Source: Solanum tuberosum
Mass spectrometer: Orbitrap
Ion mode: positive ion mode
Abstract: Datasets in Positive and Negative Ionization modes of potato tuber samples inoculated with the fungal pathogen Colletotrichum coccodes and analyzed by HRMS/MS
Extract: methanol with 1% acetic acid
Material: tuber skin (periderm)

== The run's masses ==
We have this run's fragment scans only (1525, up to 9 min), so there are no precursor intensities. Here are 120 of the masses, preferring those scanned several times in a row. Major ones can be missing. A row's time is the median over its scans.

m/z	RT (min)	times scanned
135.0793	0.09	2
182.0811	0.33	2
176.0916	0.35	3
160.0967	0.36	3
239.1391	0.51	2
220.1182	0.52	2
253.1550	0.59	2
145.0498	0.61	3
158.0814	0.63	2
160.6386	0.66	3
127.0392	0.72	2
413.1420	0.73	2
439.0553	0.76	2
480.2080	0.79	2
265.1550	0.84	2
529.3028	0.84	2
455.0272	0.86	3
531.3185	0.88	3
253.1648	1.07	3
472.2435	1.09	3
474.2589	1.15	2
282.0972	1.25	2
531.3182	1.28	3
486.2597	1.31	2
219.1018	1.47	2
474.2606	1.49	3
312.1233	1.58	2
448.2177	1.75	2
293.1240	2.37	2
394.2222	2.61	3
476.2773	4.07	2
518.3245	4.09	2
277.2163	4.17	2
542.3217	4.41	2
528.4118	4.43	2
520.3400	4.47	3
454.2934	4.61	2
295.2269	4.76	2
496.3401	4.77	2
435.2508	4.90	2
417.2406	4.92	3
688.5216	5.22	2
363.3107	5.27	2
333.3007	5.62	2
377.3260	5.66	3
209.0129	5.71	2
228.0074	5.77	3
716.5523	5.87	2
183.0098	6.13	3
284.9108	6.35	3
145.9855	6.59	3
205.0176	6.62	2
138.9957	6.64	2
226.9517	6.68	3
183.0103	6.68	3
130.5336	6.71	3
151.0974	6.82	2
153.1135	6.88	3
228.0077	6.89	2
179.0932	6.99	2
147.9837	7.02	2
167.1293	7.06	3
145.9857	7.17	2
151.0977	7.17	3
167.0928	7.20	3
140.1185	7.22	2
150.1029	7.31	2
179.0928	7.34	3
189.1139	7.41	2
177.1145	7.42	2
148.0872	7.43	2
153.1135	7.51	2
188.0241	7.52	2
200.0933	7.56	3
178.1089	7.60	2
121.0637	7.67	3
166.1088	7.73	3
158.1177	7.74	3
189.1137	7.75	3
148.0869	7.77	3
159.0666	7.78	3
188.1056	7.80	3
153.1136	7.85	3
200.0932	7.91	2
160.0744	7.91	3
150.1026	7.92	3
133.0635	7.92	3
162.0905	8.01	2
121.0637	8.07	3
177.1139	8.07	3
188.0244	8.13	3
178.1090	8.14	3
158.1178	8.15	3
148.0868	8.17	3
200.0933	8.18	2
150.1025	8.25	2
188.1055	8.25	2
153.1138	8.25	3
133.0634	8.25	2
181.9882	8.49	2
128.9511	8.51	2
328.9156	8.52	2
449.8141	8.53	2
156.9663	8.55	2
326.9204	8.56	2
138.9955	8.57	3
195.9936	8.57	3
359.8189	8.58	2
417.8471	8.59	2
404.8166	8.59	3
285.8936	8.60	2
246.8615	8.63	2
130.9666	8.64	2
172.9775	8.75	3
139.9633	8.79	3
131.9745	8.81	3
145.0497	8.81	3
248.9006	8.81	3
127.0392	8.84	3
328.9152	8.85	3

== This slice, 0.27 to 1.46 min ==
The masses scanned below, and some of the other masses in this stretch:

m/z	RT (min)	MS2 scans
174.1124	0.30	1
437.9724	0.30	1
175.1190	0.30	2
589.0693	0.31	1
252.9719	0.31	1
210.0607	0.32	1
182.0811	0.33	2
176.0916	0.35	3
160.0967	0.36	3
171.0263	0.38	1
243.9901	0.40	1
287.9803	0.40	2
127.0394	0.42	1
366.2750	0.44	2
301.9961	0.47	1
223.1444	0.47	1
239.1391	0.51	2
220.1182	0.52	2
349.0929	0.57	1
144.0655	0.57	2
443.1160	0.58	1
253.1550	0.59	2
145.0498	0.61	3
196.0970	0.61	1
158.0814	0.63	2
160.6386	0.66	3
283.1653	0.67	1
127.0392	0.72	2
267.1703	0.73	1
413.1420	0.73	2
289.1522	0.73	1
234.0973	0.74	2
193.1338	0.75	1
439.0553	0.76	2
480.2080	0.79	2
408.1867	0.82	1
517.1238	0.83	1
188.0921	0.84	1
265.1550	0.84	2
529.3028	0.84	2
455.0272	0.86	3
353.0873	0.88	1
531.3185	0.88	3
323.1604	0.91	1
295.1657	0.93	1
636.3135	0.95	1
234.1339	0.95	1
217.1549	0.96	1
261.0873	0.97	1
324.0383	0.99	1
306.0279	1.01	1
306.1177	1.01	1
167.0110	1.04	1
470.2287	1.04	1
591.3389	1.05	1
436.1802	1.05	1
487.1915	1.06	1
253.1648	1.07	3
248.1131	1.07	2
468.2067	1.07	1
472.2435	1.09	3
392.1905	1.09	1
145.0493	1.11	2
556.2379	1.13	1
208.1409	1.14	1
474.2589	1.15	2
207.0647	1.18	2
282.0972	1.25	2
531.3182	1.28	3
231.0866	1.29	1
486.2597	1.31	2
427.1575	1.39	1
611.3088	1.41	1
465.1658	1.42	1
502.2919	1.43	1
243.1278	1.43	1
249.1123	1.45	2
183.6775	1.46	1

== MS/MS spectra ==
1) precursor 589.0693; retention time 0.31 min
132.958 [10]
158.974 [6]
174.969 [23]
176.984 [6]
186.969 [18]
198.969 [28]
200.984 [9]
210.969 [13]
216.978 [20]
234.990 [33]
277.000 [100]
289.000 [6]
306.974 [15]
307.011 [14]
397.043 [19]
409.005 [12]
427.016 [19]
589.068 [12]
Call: Neutral losses: C6H10O5 to 427.016, C6H12O6 to 409.005. Candidate ion formulas, none certain: C17H28NaO17P2+, score 0.10.

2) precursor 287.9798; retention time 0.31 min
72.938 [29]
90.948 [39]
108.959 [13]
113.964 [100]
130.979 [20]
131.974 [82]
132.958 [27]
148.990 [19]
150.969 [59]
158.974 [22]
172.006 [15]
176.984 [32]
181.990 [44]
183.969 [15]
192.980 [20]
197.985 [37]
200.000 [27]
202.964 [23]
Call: Reads as inorganic or metal-containing ion. Estimated probability 0.80.

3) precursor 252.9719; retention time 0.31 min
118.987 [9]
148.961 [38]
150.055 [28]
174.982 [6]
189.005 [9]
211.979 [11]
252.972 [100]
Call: Reads as inorganic or metal-containing ion. Estimated probability 0.65.

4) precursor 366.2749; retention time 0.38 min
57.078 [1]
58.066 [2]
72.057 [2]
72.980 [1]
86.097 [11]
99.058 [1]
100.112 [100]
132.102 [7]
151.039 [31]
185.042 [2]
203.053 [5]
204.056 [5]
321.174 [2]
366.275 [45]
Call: Ion C20H36N3O3+, likely [M+H]+ of C20H35N3O3; structure open. Estimated probability 0.75.
Assigned peaks:
- 86.097 C5H12N+
- 100.112 C6H14N+
- 132.102 C6H14NO2+
- 151.039 C8H7O3+
- 366.275 precursor
Possible structures for C20H35N3O3 [M+H]+ (probability):
- COc1cc(C(=O)N(CCCCN(C)C)CCCCN(C)C)ccc1O (in silico) 20%
- none of these 80%

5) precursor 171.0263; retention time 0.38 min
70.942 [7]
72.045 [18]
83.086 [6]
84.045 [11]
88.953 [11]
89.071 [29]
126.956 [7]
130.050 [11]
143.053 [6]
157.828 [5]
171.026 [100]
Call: No annotation.

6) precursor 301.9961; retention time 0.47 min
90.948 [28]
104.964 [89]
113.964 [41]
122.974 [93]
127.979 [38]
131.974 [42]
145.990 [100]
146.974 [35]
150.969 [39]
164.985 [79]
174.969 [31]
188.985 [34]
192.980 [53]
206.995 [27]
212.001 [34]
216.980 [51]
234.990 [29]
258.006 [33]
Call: Reads as inorganic or metal-containing ion. Estimated probability 0.80.

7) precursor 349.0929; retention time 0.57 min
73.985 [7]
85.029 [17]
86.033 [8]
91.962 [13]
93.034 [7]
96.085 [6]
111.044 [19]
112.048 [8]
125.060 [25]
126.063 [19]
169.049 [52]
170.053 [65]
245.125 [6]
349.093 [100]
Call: By mass alone: 93.034 C6H5O+, 85.029 C4H5O2+.

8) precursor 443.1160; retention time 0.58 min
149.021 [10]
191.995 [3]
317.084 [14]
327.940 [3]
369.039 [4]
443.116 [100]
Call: Likely Cc1occc(=O)c1OC1OC(COC2OCC(O)(CO)C2O)C(O)C(O)C1O or a close isomer (C17H24O12, [M+Na]+). Estimated probability 0.78.
Assigned peaks:
- 149.021 C6H6NaO3+
- 317.084 C11H18NaO9+ (loss of C6H6O3)
- 443.116 precursor
Possible structures for C17H24O12 [M+Na]+ (probability):
- Cc1occc(=O)c1OC1OC(COC2OCC(O)(CO)C2O)C(O)C(O)C1O 40%
- Cc1occc(=O)c1OC1OC(COC2OCC(O)C(O)C2O)C(O)C(O)C1O 21%
- Cc1oc(=O)ccc1OC1OC(COC2OCC(O)(CO)C2O)C(O)C(O)C1O 11%
- Cc1occc(=O)c1OC1OC(CO)C(O)C(O)C1OC1OCC(O)(CO)C1O 7%
- Cc1c(OC2OC(CO)C(O)C(O)C2OC2OCC(O)(CO)C2O)occc1=O 5%
- none of these 16%

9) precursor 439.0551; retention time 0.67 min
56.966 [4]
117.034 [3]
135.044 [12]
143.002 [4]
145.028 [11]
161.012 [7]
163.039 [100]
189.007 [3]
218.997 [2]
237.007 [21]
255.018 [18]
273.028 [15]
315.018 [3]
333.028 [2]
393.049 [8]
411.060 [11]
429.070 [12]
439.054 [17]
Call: Reads as calcium adduct ion (CaC17H19O11+). Estimated probability 0.75.

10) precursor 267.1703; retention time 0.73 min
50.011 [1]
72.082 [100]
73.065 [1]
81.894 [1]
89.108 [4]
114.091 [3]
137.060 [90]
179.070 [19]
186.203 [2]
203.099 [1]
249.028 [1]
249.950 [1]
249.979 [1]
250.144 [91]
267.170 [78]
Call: [M+H]+ of C14H22N2O3, probably COc1cc(CCC(=O)NCCCCN)ccc1O. Estimated probability 0.77.
Assigned peaks:
- 72.082 C4H10N+ (piece *CCCCN)
- 137.060 C8H9O2+ (piece *Cc1ccc(O)c(OC)c1)
- 179.070 C10H11O3+ (piece *C(=O)CCc1ccc(O)c(OC)c1)
- 250.144 C14H20NO3+ (loss of NH3)
- 267.170 precursor
Possible structures for C14H22N2O3 [M+H]+ (probability):
- COc1cc(CCC(=O)NCCCCN)ccc1O 77%
- none of these 23%

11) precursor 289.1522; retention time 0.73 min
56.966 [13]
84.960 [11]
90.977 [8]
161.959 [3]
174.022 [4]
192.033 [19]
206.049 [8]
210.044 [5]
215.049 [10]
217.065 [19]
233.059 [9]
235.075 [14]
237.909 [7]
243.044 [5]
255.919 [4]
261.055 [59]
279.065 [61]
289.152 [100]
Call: Comes out with scan 10, and together they fit one molecule, C14H22N2O3, as [M+H]+ there and [M+Na]+ here. That would make the ion C14H22N2NaO3+.

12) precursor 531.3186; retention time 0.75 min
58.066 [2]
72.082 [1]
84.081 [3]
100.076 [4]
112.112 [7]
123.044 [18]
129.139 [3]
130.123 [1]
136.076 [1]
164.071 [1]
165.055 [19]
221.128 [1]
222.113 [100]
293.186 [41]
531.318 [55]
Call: [M+H]+ of C28H42N4O6, probably Kukoamine A, O=C(CCc1ccc(O)c(O)c1)NCCCNCCCCNCCCNC(=O)CCc1ccc(O)c(O)c1. Estimated probability 0.82.
Assigned peaks:
- 100.076 C5H10NO+
- 112.112 C7H14N+
- 123.044 C7H7O2+ (piece *Cc1ccc(O)c(O)c1)
- 165.055 C9H9O3+ (piece *C(=O)CCc1ccc(O)c(O)c1)
- 222.113 C12H16NO3+ (piece *CCCNC(=O)CCc1ccc(O)c(O)c1)
- 293.186 C16H25N2O3+ (piece *CCCCNCCCNC(=O)CCc1ccc(O)c(O)c1)
- 531.318 precursor
Possible structures for C28H42N4O6 [M+H]+ (probability):
- Kukoamine A, O=C(CCc1ccc(O)c(O)c1)NCCCNCCCCNCCCNC(=O)CCc1ccc(O)c(O)c1 82%
- Kukoamine B, NCCCN(CCCCNCCCNC(=O)CCc1ccc(O)c(O)c1)C(=O)CCc1ccc(O)c(O)c1 14%
- none of these 4%

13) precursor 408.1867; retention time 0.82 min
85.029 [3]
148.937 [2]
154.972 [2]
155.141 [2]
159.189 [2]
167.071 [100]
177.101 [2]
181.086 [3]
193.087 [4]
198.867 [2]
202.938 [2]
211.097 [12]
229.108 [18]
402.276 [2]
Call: Tentatively COc1cc(CC(O)CO)cc(OC)c1OC1OC(CO)C(O)C(O)C1O or a related isomer (C17H26O10, [M+NH4]+). Estimated probability 0.52.
Assigned peaks:
- 167.071 C9H11O3+
- 193.087 C11H13O3+
- 211.097 C11H15O4+ (loss of C6H15NO6)
- 229.108 C11H17O5+ (loss of C6H13NO5)

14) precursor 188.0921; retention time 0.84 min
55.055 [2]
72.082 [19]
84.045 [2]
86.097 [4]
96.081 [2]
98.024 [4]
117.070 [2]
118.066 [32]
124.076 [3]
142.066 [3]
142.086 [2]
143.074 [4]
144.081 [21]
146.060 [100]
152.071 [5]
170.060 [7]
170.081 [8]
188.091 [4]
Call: Tentative composition C8H14NO4+. Possibly formed in the source. Much of the strong signal is not assigned to this ion.

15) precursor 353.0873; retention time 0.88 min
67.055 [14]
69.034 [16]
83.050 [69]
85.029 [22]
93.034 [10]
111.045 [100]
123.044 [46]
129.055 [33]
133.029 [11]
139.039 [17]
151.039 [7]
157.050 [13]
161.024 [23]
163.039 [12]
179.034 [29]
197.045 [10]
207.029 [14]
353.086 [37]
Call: Ion C16H17O9+, likely [M+H]+ of C16H16O9; structure open. Estimated probability 0.86.
Assigned peaks:
- 67.055 C5H7+
- 69.034 C4H5O+
- 83.050 C5H7O+
- 85.029 C4H5O2+
- 93.034 C6H5O+
- 111.045 C6H7O2+
- 123.044 C7H7O2+
- 129.055 C6H9O3+
- 133.029 C8H5O2+
- 139.039 C7H7O3+
- 151.039 C8H7O3+
- 157.050 C7H9O4+ (loss of C9H8O5)
- 161.024 C9H5O3+ (loss of C7H12O6)
- 163.039 C9H7O3+ (loss of C7H10O6)
- 179.034 C9H7O4+ (loss of C7H10O5)
- 197.045 C9H9O5+ (loss of C7H8O4)
- 207.029 C10H7O5+ (loss of C6H10O4)
- 353.086 precursor
Possible structures for C16H16O9 [M+H]+ (probability):
- Chlorogenoquinone (Not validated), O=C(C=CC1=CC(=O)C(=O)C=C1)OC1CC(O)(C(=O)O)CC(O)C1O 30%
- none of these 70%

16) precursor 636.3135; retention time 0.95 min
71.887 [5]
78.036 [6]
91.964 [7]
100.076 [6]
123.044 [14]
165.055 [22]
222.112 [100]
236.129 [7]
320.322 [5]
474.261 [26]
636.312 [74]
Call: Tentatively O=C(CCc1ccc(O)c(O)c1)NCCCCNCCCNC(=O)CCc1ccc(O)c(OC2OC(CO)C(O)C(O)C2O)c1 or a related isomer (C31H45N3O11, [M+H]+). Estimated probability 0.52.
Assigned peaks:
- 100.076 C5H10NO+
- 123.044 C7H7O2+
- 165.055 C9H9O3+
- 222.112 C12H16NO3+
- 236.129 C13H18NO3+
- 474.261 C25H36N3O6+ (loss of C6H10O5)
- 636.312 precursor
Possible structures for C31H45N3O11 [M+H]+ (probability):
- O=C(CCc1ccc(O)c(O)c1)NCCCCNCCCNC(=O)CCc1ccc(O)c(OC2OC(CO)C(O)C(O)C2O)c1 10%
- none of these 90%

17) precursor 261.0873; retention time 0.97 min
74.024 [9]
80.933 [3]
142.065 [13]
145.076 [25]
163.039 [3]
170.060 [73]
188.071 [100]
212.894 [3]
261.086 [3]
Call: [M+H]+ of C13H12N2O4, probably O=C(O)C1Cc2c([nH]c3ccccc23)C(C(=O)O)N1. Estimated probability 0.73.
Assigned peaks:
- 74.024 C2H4NO2+ (loss of C11H9NO2)
- 142.065 C10H8N+ (loss of C3H5NO4)
- 145.076 C9H9N2+ (loss of C4H4O4)
- 170.060 C11H8NO+ (loss of C2H5NO3)
- 188.071 C11H10NO2+ (loss of C2H3NO2)
- 261.086 precursor
Possible structures for C13H12N2O4 [M+H]+ (probability):
- O=C(O)C1Cc2c([nH]c3ccccc23)C(C(=O)O)N1 73%
- none of these 27%

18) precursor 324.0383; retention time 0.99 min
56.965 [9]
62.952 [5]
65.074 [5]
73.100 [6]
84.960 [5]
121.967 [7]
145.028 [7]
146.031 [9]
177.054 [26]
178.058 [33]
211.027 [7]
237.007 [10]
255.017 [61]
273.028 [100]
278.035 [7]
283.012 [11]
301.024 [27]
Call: Reads as metal adduct ion. Estimated probability 0.57.

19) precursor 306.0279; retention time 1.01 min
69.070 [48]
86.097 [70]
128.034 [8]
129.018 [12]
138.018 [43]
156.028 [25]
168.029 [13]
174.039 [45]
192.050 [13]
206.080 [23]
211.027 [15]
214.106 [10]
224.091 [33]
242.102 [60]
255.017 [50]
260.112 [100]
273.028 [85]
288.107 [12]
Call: By mass alone: 128.034 C5H6NO3+, 86.097 C5H12N+, 69.070 C5H9+.

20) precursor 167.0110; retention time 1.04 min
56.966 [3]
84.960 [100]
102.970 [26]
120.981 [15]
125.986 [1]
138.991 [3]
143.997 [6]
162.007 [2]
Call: Reads as calcium adduct ion (CaC3H8N2O2Na+). Estimated probability 0.86.

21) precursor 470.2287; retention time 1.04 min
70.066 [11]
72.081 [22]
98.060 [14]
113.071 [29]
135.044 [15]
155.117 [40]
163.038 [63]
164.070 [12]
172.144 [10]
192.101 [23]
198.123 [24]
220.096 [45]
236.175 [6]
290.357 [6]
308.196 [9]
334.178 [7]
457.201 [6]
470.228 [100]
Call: Tentatively Di-caffeoyl-spermidine, O=C(C=Cc1ccc(O)c(O)c1)NCCCCNCCCNC(=O)C=Cc1ccc(O)c(O)c1 or a related isomer (C25H31N3O6, [M+H]+). Estimated probability 0.67.
Assigned peaks:
- 70.066 C4H8N+
- 72.081 C4H10N+
- 98.060 C5H8NO+
- 113.071 C5H9N2O+
- 135.044 C8H7O2+
- 155.117 C8H15N2O+
- 163.038 C9H7O3+
- 172.144 C8H18N3O+
- 192.101 C11H14NO2+
- 198.123 C9H16N3O2+
- 220.096 C12H14NO3+
- 236.175 C13H22N3O+
- 308.196 C16H26N3O3+ (loss of C9H6O3)
- 334.178 C17H24N3O4+ (loss of C8H8O2)
- 470.228 precursor
Possible structures for C25H31N3O6 [M+H]+ (probability):
- Di-caffeoyl-spermidine, O=C(C=Cc1ccc(O)c(O)c1)NCCCCNCCCNC(=O)C=Cc1ccc(O)c(O)c1 21%
- NCCCN(CCCCNC(=O)C=Cc1ccc(O)c(O)c1)C(=O)C=Cc1ccc(O)c(O)c1 7%
- NCCCCNCCCN(C(=O)C=Cc1ccc(O)c(O)c1)C(=O)C=Cc1ccc(O)c(O)c1 3%
- none of these 69%

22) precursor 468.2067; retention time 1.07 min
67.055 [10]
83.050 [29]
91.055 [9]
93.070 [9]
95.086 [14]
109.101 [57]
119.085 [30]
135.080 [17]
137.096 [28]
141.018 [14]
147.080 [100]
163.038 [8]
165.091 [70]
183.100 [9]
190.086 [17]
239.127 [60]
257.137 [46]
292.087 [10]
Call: Tentative composition C17H35NNaO12+. Another ion of the same compound would help confirm this. Estimated probability 0.57.
Assigned peaks:
- 67.055 C5H7+
- 83.050 C5H7O+
- 91.055 C7H7+
- 93.070 C7H9+
- 95.086 C7H11+
- 109.101 C8H13+
- 119.085 C9H11+
- 135.080 C9H11O+
- 137.096 C9H13O+
- 141.018 C6H5O4+
- 147.080 C10H11O+
- 165.091 C10H13O2+
- 183.100 C8H16NaO3+
- 190.086 C11H12NO2+
- 239.127 C13H19O4+
- 257.137 C11H22NaO5+
- 292.087 C7H18NO11+ (loss of C10H17NaO)

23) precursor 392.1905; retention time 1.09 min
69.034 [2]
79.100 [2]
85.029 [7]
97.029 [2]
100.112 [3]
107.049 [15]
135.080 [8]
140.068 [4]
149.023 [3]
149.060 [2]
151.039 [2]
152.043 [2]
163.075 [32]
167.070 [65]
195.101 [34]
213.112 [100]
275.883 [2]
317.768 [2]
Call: Tentatively Dihydrosyringin, COc1cc(CCCO)cc(OC)c1OC1OC(CO)C(O)C(O)C1O or a related isomer (C17H26O9, [M+NH4]+). Estimated probability 0.60.
Assigned peaks:
- 85.029 C4H5O2+
- 107.049 C7H7O+
- 135.080 C9H11O+
- 163.075 C10H11O2+
- 167.070 C9H11O3+
- 195.101 C11H15O3+ (loss of C6H15NO6)
- 213.112 C11H17O4+ (loss of C6H13NO5)

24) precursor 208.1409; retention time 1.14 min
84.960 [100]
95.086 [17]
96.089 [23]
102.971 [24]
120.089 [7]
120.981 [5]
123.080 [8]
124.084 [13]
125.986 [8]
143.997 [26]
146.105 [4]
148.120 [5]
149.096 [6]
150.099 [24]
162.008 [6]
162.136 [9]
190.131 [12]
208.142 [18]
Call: The ion is C13H19O2+. What was isolated is the M+1 isotope of that ion.

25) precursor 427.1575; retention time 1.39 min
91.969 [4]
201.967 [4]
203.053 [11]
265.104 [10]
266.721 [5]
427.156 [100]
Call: The ion is C18H28NaO10+. Estimated probability 0.94.
Assigned peaks:
- 203.053 C6H12NaO6+
- 265.104 C12H18NaO5+ (loss of C6H10O5)
- 427.156 precursor
Possible structures for C18H28O10 [M+Na]+ (probability):
- CC(=CC=CCC(C)C(CC(=O)O)OC1OC(CO)C(O)C(O)C1O)C(=O)O 12%
- COc1cc(C(O)C(C)OC2OC(CO)C(O)C(O)C2O)cc(OC)c1OC 4%
- none of these 84%

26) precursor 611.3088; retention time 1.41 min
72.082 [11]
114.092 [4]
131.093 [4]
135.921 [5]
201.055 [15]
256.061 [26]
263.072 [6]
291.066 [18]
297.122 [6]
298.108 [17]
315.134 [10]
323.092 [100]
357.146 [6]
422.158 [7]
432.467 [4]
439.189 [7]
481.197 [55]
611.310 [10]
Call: Ion C32H43N4O8+, likely [M+H]+ of C32H42N4O8; structure open. Estimated probability 0.91.
Assigned peaks:
- 72.082 C4H10N+
- 114.092 C6H12NO+
- 131.093 C4H11N4O+
- 201.055 C12H9O3+
- 256.061 C14H10NO4+
- 263.072 C17H11O3+
- 298.108 C17H16NO4+
- 315.134 C17H19N2O4+
- 357.146 C19H21N2O5+
- 422.158 C19H24N3O8+ (loss of C13H19N)
- 481.197 C26H29N2O7+ (loss of C6H14N2O)
- 611.310 precursor
Possible structures for C32H42N4O8 [M+H]+ (probability):
- COc1cc(C2c3cc(O)c(OC)cc3C=C(C(=O)NCCCCNC(C)=O)C2C(=O)NCCCCNC(C)=O)ccc1O (in silico) 22%
- none of these 78%

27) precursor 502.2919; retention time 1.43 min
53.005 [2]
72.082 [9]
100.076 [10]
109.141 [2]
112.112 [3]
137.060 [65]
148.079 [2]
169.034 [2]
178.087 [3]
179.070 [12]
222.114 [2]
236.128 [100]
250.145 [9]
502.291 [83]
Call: The ion is C27H40N3O6+. Estimated probability 1.00.
Assigned peaks:
- 72.082 C4H10N+
- 100.076 C5H10NO+
- 137.060 C8H9O2+
- 179.070 C10H11O3+
- 236.128 C13H18NO3+
- 250.145 C14H20NO3+
- 502.291 precursor

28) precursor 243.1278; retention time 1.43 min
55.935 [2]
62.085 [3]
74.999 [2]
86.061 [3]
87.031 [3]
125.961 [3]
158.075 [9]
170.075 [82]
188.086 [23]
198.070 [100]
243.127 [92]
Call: Ion C10H19N4OS+, likely [M+H]+ of C10H18N4OS; structure open. Estimated probability 1.00.
Assigned peaks:
- 158.075 C6H12N3S+ (loss of C4H7NO)
- 170.075 C7H12N3S+ (loss of C3H7NO)
- 188.086 C7H14N3OS+ (loss of C3H5N)
- 198.070 C8H12N3OS+ (loss of C2H7N)
- 243.127 precursor
Possible structures for C10H18N4OS [M+H]+ (probability):
- CCNC(=O)CSc1n[nH]c(C(C)(C)C)n1 31%
- CN(C)C(=O)CSc1n[nH]c(C(C)(C)C)n1 25%
- none of these 44%

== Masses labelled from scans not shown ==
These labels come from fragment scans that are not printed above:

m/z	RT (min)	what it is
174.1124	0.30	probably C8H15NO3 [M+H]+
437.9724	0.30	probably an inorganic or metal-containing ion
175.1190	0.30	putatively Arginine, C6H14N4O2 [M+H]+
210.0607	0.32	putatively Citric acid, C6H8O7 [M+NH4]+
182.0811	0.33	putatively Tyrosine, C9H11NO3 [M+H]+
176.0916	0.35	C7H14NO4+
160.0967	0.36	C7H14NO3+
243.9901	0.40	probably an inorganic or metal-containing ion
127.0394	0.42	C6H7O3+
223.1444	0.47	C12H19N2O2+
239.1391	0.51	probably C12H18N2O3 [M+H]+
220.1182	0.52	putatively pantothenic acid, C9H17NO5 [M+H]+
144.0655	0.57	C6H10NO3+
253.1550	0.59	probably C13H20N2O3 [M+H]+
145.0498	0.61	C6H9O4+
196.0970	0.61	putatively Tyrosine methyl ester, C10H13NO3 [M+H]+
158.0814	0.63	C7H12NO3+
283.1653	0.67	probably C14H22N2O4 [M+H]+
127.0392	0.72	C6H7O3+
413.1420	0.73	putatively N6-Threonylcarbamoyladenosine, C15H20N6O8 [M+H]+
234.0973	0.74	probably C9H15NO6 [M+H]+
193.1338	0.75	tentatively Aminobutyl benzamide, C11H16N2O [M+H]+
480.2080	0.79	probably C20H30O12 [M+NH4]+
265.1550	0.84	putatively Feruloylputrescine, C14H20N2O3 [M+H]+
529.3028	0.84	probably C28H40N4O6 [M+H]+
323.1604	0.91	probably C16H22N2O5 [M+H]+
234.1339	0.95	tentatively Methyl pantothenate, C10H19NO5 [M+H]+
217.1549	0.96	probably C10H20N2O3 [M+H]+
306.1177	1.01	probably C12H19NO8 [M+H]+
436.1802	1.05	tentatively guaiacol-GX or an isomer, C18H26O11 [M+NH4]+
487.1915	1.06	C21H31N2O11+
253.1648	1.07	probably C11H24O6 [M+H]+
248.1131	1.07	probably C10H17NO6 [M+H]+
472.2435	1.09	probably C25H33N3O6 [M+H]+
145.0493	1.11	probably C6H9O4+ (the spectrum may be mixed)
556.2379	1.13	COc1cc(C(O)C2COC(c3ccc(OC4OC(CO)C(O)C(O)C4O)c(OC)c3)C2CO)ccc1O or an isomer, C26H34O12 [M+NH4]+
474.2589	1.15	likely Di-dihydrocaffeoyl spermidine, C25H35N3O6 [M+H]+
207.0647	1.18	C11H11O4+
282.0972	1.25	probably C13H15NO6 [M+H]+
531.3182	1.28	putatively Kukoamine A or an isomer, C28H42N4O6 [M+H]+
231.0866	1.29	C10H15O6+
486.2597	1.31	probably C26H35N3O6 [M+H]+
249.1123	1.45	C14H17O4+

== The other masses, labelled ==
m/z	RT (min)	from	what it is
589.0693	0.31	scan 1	unassigned
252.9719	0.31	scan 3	probably an inorganic or metal-containing ion
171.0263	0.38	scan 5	unassigned
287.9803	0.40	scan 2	probably an inorganic or metal-containing ion
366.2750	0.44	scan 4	probably C20H35N3O3 [M+H]+
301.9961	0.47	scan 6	probably an inorganic or metal-containing ion
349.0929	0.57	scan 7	unassigned
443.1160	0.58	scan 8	likely Cc1occc(=O)c1OC1OC(COC2OCC(O)(CO)C2O)C(O)C(O)C1O or an isomer, C17H24O12 [M+Na]+
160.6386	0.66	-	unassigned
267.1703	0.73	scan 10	likely COc1cc(CCC(=O)NCCCCN)ccc1O, C14H22N2O3 [M+H]+
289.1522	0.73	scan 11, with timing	probably [M+Na]+ of the molecule that gives 267.1703 (likely COc1cc(CCC(=O)NCCCCN)ccc1O)
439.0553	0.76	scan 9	probably a calcium adduct ion
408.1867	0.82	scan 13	tentatively COc1cc(CC(O)CO)cc(OC)c1OC1OC(CO)C(O)C(O)C1O or an isomer, C17H26O10 [M+NH4]+
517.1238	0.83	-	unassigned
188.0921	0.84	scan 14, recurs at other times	tentatively C8H14NO4+ (the spectrum may be mixed) (perhaps background, or a peak's tail)
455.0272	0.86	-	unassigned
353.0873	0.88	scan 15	probably C16H16O9 [M+H]+
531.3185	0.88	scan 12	likely Kukoamine A, C28H42N4O6 [M+H]+
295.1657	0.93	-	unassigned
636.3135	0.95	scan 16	tentatively O=C(CCc1ccc(O)c(O)c1)NCCCCNCCCNC(=O)CCc1ccc(O)c(OC2OC(CO)C(O)C(O)C2O)c1 or an isomer, C31H45N3O11 [M+H]+
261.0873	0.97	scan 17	likely O=C(O)C1Cc2c([nH]c3ccccc23)C(C(=O)O)N1, C13H12N2O4 [M+H]+
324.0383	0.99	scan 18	probably a metal adduct ion
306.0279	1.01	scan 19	unassigned
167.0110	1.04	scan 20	probably a calcium adduct ion
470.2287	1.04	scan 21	tentatively Di-caffeoyl-spermidine or an isomer, C25H31N3O6 [M+H]+
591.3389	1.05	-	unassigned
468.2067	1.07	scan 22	tentatively C17H35NNaO12+
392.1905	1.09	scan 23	tentatively Dihydrosyringin or an isomer, C17H26O9 [M+NH4]+
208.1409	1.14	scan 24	perhaps an isotope peak of C13H19O2+
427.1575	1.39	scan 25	C18H28NaO10+
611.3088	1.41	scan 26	probably C32H42N4O8 [M+H]+
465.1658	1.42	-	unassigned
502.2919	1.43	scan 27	C27H40N3O6+
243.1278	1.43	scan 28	probably C10H18N4OS [M+H]+
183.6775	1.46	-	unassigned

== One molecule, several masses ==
- At 0.73 min, 2 masses probably come from one molecule, likely COc1cc(CCC(=O)NCCCCN)ccc1O (C14H22N2O3): 267.1703 [M+H]+ and 289.1522 [M+Na]+.